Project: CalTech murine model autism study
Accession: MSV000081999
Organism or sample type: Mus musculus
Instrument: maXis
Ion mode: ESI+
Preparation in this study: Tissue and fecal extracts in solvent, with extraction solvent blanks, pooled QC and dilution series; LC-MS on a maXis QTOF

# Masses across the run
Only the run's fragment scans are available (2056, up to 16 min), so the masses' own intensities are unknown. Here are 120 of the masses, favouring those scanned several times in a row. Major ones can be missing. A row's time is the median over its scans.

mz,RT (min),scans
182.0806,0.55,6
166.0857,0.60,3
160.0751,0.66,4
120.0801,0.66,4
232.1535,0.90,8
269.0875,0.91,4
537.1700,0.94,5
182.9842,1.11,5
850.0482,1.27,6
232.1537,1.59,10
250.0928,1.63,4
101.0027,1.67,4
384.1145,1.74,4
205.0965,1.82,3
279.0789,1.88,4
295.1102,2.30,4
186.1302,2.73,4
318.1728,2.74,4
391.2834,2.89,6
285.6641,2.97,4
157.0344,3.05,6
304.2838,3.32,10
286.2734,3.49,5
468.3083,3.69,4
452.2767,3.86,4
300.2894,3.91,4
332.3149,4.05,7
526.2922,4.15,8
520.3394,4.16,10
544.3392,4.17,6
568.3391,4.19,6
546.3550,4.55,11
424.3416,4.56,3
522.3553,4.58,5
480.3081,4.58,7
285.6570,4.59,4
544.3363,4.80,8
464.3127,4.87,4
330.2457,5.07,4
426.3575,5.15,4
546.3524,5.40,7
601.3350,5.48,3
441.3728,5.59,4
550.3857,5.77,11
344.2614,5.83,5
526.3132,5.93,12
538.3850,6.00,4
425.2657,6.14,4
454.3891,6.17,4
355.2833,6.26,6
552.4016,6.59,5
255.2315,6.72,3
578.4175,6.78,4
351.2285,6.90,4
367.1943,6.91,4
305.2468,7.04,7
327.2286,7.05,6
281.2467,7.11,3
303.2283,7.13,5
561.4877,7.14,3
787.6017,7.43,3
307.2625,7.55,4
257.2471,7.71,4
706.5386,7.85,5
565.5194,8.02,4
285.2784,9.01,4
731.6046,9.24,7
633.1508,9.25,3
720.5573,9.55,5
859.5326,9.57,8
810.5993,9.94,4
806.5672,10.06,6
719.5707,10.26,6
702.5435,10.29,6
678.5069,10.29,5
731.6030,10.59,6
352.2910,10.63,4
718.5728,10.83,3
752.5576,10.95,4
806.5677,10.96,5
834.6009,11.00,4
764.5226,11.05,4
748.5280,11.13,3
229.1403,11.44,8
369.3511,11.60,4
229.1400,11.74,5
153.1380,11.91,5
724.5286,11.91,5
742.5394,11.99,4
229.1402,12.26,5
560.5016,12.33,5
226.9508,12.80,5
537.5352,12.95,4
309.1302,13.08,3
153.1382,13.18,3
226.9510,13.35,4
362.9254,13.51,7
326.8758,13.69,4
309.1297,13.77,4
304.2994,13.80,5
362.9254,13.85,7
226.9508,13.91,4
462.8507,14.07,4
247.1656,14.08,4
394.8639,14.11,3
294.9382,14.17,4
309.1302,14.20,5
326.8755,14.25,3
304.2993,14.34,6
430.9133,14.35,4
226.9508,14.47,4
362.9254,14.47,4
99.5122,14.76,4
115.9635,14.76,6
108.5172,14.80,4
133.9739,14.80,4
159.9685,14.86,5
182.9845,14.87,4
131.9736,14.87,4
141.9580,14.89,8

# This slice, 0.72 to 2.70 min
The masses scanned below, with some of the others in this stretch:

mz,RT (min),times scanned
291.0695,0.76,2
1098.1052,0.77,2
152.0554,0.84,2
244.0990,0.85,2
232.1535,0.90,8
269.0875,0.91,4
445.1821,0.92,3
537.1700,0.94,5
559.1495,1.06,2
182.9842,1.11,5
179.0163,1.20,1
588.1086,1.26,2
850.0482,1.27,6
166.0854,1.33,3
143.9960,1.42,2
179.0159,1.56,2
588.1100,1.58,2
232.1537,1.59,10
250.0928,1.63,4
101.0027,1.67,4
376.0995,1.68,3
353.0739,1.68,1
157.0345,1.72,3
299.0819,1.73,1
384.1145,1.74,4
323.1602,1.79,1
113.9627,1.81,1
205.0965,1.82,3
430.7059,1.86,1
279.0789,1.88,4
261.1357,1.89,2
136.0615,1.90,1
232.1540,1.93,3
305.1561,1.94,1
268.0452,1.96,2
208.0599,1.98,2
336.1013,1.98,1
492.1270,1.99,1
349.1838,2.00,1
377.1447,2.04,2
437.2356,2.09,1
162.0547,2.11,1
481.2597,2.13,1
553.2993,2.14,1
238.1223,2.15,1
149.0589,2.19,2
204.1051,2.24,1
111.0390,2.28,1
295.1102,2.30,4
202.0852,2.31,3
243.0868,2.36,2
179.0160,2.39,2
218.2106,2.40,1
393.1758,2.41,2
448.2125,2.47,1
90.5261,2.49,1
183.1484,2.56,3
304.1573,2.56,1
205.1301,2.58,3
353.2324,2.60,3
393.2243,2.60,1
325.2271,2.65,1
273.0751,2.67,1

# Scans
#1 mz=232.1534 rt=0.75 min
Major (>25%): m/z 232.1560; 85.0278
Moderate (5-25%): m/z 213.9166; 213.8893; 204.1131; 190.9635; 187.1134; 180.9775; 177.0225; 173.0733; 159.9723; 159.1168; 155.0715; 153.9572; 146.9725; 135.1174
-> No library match. No confident formula. Small ions: 85.0278 C4H5O2+.

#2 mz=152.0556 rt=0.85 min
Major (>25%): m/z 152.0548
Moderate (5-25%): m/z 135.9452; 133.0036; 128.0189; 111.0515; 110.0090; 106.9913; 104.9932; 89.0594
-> Tentative composition C5H6N5O+. This scan alone may not settle the call.

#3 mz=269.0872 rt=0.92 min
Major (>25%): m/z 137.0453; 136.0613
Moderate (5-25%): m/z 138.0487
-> Inosine, O=c1nc[nH]c2c1ncn2C1OC(CO)C(O)C1O; C10H12N4O5, [M+H]+. No standard was run.
Candidates for C10H12N4O5 [M+H]+, with the chance of each:
  0.91 Inosine, O=c1nc[nH]c2c1ncn2C1OC(CO)C(O)C1O
  0.09 other
Peaks:
  m/z 137.0453 C5H5N4O+

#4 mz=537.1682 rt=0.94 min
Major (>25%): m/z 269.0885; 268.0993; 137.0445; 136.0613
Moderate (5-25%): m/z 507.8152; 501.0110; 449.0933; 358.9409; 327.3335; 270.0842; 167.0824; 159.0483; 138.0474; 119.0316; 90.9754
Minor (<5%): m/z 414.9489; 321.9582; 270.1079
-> Comes out with scan 3, and together they fit one molecule, C10H12N4O5, as [M+H]+ there and [2M+H]+ here. That would make the ion C20H25N8O10+.
Peaks:
  m/z 269.0885 C11H9N8O+
  m/z 136.0613 C5H6N5+

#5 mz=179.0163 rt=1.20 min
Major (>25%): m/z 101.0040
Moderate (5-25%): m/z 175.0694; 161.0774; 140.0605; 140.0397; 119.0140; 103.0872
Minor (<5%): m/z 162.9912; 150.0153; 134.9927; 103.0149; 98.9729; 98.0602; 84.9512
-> Tentative composition C4H12NaO2S2+. This scan alone may not settle the call.

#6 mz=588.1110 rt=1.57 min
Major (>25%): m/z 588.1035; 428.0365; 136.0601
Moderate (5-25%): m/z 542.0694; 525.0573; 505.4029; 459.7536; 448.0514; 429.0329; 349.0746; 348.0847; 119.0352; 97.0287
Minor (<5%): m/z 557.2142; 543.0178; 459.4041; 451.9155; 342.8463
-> C17H28N5O14P2+; most likely C17H27N5O14P2 as [M+H]+. No structure assigned.
Candidates for C17H27N5O14P2 [M+H]+, with the chance of each:
  0.38 Nc1ncnc2c1ncn2C1OC(COP(=O)(O)CP(=O)(O)OC2OC(CO)C(O)C(O)C2O)C(O)C1O
  0.20 Nc1ncnc2c1ncn2C1OC(COP(=O)(O)OP(=O)(O)OC2CC(CO)C(O)C(O)C2O)C(O)C1O
  0.06 CCOC1OC(COP(=O)(O)OP(=O)(O)OCC2OC(n3cnc4c(N)ncnc43)C(O)C2O)C(O)C1O
  0.36 other
Peaks:
  m/z 588.1035 C17H28N5O14P2+ precursor
  m/z 136.0601 C4H10NO4+
  m/z 119.0352 C5H3N4+
  m/z 97.0287 C5H5O2+

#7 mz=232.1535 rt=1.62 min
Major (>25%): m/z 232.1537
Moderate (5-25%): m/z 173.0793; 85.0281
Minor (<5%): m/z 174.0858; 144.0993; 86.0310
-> CAR 4:0, C11H21NO4, [M+H]+ (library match).
Peaks:
  m/z 232.1537 C11H22NO4+ precursor
  m/z 173.0793 C8H13O4+ (loss of C3H9N)
  m/z 85.0281 C4H5O2+

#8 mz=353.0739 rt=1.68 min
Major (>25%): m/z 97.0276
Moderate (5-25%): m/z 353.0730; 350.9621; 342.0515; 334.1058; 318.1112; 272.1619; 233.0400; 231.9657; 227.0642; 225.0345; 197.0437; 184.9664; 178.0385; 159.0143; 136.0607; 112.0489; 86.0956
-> [M+NH4]+ of C11H14NO9P; best candidate, uncertain: nicotinate mononucleotide, O=C([O-])c1ccc[n+](C2OC(COP(=O)(O)O)C(O)C2O)c1.
Candidates for C11H14NO9P [M+NH4]+, with the chance of each:
  0.58 nicotinate mononucleotide, O=C([O-])c1ccc[n+](C2OC(COP(=O)(O)O)C(O)C2O)c1
  0.42 other
Peaks:
  m/z 353.0730 C11H18N2O9P+ precursor
  m/z 227.0642 C9H11N2O5+
  m/z 197.0437 C9H9O5+
  m/z 136.0607 C4H10NO4+
  m/z 97.0276 C5H5O2+
  m/z 86.0956 C5H12N+

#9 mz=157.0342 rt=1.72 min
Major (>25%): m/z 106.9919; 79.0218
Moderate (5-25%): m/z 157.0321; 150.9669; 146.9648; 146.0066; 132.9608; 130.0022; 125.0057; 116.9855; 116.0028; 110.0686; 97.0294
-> Composition C4H13O2S2+; not identified further. This scan alone may not settle the call.

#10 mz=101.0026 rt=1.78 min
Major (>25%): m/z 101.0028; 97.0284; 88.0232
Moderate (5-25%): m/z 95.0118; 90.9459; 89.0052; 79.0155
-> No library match. No confident formula.

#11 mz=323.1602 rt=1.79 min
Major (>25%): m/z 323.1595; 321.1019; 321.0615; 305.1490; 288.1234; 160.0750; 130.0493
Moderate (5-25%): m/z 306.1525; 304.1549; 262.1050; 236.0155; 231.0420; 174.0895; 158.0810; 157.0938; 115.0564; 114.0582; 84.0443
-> Tentative composition C16H23N2O5+.
Peaks:
  m/z 323.1595 C16H23N2O5+ precursor
  m/z 305.1490 C16H21N2O4+ (loss of H2O)
  m/z 288.1234 C16H18NO4+ (loss of H2O + NH3)
  m/z 262.1050 C14H16NO4+ (loss of C2H7NO)
  m/z 174.0895 C11H12NO+
  m/z 160.0750 C10H10NO+
  m/z 158.0810 C7H12NO3+
  m/z 130.0493 C5H8NO3+
  m/z 84.0443 C4H6NO+

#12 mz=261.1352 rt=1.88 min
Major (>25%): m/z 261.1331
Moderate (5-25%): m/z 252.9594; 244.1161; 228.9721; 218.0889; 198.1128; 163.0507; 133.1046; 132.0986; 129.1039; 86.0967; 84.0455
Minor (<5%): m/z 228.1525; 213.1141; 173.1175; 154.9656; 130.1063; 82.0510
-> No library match. No confident formula. Small ions: 86.0967 C5H12N+.

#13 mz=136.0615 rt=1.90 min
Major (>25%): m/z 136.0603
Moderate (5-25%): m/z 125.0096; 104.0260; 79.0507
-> Tentative composition C5H6N5+.

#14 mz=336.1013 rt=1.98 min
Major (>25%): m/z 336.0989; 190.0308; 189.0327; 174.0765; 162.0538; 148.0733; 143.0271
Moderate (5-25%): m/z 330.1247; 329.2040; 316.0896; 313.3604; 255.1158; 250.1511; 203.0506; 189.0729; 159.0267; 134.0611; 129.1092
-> C15H18N3O4S+; most likely C15H17N3O4S as [M+H]+. No structure assigned. This scan alone may not settle the call.
Candidates for C15H17N3O4S [M+H]+, with the chance of each:
  0.18 O=C(O)CNC(=O)C1CSC(Cc2c[nH]c3ccc(O)cc23)N1 (in silico)
  0.82 other
Peaks:
  m/z 336.0989 C15H18N3O4S+ precursor
  m/z 203.0506 C12H11OS+
  m/z 190.0308 C10H8NOS+
  m/z 189.0729 C12H13S+
  m/z 162.0538 C9H8NO2+
  m/z 159.0267 C4H5N3O4+•
  m/z 143.0271 C5H7N2OS+

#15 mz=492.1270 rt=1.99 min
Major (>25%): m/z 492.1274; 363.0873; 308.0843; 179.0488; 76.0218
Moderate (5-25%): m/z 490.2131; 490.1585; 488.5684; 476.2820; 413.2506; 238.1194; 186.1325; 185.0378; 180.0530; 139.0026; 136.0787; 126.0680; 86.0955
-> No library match. No confident formula. Small ions: 86.0955 C5H12N+.

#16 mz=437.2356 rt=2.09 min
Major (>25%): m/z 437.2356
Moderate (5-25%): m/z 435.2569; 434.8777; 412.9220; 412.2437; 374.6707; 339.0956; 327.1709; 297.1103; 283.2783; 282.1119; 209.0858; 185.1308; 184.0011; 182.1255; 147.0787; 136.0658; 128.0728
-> Tentative composition C18H38NaO10+. Another ion of the same compound would help confirm this.

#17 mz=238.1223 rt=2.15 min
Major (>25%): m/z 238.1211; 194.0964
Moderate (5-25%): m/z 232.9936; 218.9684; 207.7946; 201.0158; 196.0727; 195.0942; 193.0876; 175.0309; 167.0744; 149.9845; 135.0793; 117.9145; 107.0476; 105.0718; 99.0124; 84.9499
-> Tentative composition C16H16NO+.

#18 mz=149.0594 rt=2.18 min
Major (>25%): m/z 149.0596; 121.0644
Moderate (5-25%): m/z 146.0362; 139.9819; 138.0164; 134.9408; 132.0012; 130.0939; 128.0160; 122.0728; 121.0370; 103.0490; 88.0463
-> C9H9O2+; most likely C9H8O2 as [M+H]+. No structure assigned.

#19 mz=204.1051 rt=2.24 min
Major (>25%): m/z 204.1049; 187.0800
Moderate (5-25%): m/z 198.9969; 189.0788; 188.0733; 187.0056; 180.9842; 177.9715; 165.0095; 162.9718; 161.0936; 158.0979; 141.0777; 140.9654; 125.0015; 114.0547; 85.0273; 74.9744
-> Composition C9H18NO2S+; not identified further. This scan alone may not settle the call.

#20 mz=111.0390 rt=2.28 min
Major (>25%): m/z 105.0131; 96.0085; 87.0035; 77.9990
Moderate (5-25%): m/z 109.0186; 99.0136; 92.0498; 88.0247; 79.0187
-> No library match. No confident formula.

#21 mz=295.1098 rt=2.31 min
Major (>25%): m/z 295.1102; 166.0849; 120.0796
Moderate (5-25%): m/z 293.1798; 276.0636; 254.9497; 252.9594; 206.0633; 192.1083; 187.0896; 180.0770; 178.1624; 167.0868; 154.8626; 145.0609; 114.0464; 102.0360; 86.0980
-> Composition C14H19N2O3S+; not identified further. This scan alone may not settle the call.

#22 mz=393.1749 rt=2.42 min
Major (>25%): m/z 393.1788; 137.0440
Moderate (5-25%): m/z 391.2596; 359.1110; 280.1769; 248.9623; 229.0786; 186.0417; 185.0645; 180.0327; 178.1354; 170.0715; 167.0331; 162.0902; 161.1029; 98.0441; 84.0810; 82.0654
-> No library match. No confident formula. Small ions: 84.0810 C5H10N+, 82.0654 C5H8N+.

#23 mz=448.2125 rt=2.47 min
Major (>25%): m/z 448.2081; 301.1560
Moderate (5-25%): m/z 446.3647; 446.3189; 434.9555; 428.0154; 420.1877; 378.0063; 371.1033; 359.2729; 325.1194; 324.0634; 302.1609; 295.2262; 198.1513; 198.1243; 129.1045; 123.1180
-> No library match. No confident formula.

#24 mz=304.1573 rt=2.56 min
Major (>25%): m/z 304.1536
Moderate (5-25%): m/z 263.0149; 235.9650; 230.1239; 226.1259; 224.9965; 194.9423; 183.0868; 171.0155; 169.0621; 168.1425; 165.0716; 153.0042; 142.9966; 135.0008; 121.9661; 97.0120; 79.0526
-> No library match. No confident formula.

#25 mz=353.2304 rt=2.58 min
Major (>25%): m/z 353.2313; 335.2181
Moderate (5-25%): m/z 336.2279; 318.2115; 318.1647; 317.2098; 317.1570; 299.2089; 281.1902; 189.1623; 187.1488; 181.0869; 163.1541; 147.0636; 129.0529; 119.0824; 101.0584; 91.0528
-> Tentative composition C20H33O5+.

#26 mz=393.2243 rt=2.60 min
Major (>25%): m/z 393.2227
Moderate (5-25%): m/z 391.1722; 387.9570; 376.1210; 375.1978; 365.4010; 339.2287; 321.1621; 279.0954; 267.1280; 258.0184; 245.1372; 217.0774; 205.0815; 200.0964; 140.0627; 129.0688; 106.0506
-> Tentative composition C20H34NaO6+. This scan alone may not settle the call.

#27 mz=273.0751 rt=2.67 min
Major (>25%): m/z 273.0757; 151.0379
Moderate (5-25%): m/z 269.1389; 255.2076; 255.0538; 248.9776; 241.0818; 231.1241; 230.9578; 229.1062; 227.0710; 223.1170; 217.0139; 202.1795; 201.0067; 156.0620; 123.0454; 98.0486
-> Tentative composition C15H13O5+. Much of the strong signal is not assigned to this ion.

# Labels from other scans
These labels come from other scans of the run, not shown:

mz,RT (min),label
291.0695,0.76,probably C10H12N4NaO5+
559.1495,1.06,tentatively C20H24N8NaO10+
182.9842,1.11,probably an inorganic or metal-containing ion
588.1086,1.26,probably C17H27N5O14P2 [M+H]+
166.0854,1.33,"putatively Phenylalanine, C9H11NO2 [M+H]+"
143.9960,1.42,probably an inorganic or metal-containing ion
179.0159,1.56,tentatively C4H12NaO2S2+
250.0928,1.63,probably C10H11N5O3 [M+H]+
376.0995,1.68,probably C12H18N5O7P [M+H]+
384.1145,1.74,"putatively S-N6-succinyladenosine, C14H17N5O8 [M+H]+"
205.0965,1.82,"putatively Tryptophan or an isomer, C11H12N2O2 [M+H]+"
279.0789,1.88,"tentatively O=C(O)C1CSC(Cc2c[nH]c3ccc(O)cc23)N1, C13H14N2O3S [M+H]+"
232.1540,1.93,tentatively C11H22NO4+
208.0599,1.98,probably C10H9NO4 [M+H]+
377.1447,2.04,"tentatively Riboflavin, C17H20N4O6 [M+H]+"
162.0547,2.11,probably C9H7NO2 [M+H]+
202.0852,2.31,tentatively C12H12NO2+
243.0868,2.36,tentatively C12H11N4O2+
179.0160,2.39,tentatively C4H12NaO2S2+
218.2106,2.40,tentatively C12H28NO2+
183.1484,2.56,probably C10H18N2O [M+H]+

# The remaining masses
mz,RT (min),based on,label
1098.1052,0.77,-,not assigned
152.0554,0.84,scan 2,tentatively C5H6N5O+
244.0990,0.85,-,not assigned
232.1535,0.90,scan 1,not assigned
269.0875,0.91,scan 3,"Inosine, C10H12N4O5 [M+H]+"
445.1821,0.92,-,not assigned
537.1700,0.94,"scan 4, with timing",probably [2M+H]+ of the molecule that gives 269.0875 (Inosine)
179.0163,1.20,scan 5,tentatively C4H12NaO2S2+
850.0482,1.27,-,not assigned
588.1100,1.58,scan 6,probably C17H27N5O14P2 [M+H]+
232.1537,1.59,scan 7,"putatively CAR 4:0, C11H21NO4 [M+H]+"
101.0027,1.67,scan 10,not assigned
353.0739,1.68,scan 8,"tentatively nicotinate mononucleotide, C11H14NO9P [M+NH4]+"
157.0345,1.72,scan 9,probably C4H13O2S2+
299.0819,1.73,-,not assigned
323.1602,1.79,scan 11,tentatively C16H23N2O5+
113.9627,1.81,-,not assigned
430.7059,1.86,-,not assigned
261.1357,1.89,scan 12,not assigned
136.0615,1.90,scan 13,tentatively C5H6N5+
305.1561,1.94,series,"likely a PEG-type polymer or detergent, in a series 44.026 Da apart in neutral mass"
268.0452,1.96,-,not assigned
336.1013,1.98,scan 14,probably C15H17N3O4S [M+H]+
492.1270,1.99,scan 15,not assigned
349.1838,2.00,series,"likely a PEG-type polymer or detergent, in a series 44.026 Da apart in neutral mass"
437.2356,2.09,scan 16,"tentatively C18H38NaO10+, in a PEG-type series, so probably a contaminant"
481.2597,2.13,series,"likely a PEG-type polymer or detergent, in a series 44.026 Da apart in neutral mass"
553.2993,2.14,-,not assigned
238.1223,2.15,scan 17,tentatively C16H16NO+
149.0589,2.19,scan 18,probably C9H8O2 [M+H]+
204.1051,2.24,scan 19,probably C9H18NO2S+
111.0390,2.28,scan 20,not assigned
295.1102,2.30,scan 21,probably C14H19N2O3S+
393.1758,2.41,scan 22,not assigned
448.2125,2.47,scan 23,not assigned
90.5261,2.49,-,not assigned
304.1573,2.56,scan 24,not assigned
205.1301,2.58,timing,probably [M+Na]+ of the molecule that gives 183.1484 (C10H18N2O)
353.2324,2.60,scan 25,tentatively C20H33O5+
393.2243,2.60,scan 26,tentatively C20H34NaO6+
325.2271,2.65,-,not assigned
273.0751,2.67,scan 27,tentatively C15H13O5+ (the spectrum may be mixed)

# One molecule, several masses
- At 0.91 min, 2 masses probably come from one molecule, Inosine (C10H12N4O5): 269.0875 [M+H]+ and 537.1700 [2M+H]+.
- At 2.56 min, 2 masses probably come from one molecule, C10H18N2O: 183.1484 [M+H]+ and 205.1301 [M+Na]+.